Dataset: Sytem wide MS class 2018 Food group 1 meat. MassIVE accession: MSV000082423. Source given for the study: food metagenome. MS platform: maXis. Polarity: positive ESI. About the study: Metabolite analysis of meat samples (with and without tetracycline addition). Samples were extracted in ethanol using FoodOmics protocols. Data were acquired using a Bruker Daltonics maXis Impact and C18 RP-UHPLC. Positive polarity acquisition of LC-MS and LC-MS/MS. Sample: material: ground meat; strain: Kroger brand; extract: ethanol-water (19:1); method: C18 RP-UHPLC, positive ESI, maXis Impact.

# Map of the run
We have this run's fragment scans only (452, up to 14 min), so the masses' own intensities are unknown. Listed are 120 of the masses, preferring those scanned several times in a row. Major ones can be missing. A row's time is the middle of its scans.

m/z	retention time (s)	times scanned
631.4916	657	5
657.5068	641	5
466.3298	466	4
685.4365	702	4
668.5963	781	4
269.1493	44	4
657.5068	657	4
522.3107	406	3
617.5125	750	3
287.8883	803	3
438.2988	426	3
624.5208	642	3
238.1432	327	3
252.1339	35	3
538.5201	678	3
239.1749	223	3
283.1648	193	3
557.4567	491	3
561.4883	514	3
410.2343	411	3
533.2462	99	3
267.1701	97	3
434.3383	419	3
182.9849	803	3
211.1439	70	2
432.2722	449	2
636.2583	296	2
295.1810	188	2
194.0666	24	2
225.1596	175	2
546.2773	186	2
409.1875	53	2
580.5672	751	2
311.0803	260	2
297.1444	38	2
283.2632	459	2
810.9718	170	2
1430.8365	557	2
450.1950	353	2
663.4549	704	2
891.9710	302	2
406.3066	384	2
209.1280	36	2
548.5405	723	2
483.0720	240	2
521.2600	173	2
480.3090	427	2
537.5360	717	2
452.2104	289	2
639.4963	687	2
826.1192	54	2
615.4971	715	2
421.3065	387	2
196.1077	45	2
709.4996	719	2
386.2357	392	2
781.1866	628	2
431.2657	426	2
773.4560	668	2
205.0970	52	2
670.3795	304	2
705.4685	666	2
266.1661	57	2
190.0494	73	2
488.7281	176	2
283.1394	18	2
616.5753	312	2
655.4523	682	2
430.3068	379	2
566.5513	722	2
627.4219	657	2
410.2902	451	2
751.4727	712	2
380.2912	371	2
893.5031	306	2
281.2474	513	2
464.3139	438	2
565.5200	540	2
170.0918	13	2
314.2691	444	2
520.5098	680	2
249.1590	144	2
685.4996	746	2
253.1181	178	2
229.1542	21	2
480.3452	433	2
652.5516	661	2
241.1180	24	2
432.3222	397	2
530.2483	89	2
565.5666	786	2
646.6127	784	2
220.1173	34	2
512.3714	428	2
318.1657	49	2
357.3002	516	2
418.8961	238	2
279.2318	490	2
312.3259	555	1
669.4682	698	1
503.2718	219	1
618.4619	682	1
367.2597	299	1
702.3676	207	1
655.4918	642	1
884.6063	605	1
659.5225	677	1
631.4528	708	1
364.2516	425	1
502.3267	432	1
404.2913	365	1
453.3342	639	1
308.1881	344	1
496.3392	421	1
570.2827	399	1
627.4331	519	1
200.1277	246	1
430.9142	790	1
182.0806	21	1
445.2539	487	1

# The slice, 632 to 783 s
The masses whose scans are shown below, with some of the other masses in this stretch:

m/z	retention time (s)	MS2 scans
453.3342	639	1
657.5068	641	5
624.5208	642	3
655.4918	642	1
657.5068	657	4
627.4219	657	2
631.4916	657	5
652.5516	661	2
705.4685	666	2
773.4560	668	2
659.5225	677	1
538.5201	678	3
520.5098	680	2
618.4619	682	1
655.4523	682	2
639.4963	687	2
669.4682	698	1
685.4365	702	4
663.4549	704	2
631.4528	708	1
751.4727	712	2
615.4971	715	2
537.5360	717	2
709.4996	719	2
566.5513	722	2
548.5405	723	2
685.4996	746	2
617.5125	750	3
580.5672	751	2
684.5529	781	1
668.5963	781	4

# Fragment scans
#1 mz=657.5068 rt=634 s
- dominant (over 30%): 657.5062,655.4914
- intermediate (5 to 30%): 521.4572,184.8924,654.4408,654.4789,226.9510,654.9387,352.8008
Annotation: Tentative composition C39H70NaO6+. This scan alone may not settle the call.

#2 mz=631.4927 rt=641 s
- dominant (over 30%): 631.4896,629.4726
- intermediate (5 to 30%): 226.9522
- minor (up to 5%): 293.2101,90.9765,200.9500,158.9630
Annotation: The ion is C37H68NaO6+. This scan alone may not settle the call.

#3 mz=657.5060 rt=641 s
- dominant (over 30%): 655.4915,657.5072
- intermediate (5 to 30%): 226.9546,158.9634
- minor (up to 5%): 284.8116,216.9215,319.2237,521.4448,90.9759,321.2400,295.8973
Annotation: Tentative composition C39H70NaO6+.

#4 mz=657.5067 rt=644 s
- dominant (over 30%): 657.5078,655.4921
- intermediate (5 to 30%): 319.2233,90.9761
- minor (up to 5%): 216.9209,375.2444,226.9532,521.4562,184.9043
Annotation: Tentative composition C39H70NaO6+.

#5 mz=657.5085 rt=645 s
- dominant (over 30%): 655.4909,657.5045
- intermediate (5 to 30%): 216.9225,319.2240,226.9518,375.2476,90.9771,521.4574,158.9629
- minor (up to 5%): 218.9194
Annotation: Tentative composition C39H70NaO6+.

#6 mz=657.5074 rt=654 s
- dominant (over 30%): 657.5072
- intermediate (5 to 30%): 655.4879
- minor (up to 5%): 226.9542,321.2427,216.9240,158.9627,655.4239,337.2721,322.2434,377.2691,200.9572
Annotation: The ion is C39H70NaO6+.

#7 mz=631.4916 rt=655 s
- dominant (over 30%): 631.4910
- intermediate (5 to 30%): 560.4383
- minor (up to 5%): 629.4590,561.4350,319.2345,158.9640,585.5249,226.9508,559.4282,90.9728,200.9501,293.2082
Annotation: The ion is C37H68NaO6+. This scan alone may not settle the call.

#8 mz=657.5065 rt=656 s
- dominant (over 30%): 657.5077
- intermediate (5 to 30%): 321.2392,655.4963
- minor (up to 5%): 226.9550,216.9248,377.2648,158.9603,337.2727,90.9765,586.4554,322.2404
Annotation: Tentative composition C39H70NaO6+.

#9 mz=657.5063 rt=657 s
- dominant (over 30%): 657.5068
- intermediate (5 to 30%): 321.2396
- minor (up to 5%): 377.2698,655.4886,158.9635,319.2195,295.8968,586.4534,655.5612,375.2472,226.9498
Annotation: The ion is C39H70NaO6+. This scan alone may not settle the call.

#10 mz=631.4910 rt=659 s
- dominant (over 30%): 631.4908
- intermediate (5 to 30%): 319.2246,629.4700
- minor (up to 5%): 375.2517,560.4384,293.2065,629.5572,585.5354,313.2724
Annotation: Tentative composition C37H68NaO6+.

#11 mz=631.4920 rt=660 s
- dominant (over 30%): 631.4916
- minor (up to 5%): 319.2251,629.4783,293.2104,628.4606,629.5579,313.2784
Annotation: The ion is C37H68NaO6+. This scan alone may not settle the call.

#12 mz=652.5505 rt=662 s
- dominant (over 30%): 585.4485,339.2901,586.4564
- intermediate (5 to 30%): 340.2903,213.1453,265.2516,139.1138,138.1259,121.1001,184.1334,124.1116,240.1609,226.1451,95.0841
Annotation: Tentative composition C39H74NO6+. Some main peaks are unassigned, so the spectrum may be mixed.

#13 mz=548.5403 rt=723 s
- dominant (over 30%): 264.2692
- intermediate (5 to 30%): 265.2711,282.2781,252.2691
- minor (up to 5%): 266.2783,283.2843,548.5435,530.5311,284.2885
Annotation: Fragments are those of a ceramide. Mass fits Cer 18:1;O2/18:0, C36H71NO3, as [M+H-H2O]+.
Annotated peaks: 548.5435: precursor | 282.2781: C18H36NO+

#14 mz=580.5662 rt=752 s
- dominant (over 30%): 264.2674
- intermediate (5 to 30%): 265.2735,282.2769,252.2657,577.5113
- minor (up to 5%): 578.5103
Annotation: Level 3: Cer 18:1;O2/19:0 | C37H73NO3 | [M+H]+. Double-bond positions are not determined.
Annotated peaks: 264.2674: C18H34N+

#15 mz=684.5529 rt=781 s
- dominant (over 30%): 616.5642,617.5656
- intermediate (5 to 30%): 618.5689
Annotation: Reads as inorganic or metal-containing ion.

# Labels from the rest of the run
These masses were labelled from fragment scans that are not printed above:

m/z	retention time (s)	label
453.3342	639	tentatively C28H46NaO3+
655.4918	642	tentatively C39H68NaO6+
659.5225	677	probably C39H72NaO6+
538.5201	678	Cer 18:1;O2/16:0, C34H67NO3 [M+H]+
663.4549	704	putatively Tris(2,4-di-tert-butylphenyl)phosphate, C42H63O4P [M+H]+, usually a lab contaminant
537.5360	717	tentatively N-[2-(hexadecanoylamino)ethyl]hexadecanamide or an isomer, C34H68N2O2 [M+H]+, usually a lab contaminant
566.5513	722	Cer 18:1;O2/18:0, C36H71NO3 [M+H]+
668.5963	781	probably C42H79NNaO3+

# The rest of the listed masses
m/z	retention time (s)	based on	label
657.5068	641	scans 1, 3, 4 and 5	tentatively C39H70NaO6+
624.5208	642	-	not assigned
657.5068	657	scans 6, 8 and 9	probably C39H70NaO6+
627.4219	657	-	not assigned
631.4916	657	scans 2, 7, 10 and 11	probably C37H68NaO6+
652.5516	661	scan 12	tentatively C39H74NO6+ (the spectrum may be mixed)
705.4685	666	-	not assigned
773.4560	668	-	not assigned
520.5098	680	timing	probably [M+H-H2O]+ of the molecule that gives 538.5201 (Cer 18:1;O2/16:0)
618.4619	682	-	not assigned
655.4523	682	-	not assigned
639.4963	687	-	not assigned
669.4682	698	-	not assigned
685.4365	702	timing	probably [M+Na]+ of the molecule that gives 663.4549 (putatively Tris(2,4-di-tert-butylphenyl)phosphate), usually a lab contaminant
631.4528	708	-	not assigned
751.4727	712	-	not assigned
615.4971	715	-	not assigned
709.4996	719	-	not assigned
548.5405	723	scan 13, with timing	probably [M+H-H2O]+ of the molecule that gives 566.5513 (Cer 18:1;O2/18:0)
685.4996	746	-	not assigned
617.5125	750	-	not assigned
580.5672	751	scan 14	Cer 18:1;O2/19:0, C37H73NO3 [M+H]+
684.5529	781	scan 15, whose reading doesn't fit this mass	not assigned

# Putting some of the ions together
- At 678 s, 2 masses probably come from one molecule, Cer 18:1;O2/16:0 (C34H67NO3): 538.5201 [M+H]+ and 520.5098 [M+H-H2O]+.
- At 704 s, 2 masses probably come from one molecule, putatively Tris(2,4-di-tert-butylphenyl)phosphate (C42H63O4P), usually a lab contaminant: 663.4549 [M+H]+ and 685.4365 [M+Na]+.
- At 722 s, 2 masses probably come from one molecule, Cer 18:1;O2/18:0 (C36H71NO3): 566.5513 [M+H]+ and 548.5405 [M+H-H2O]+.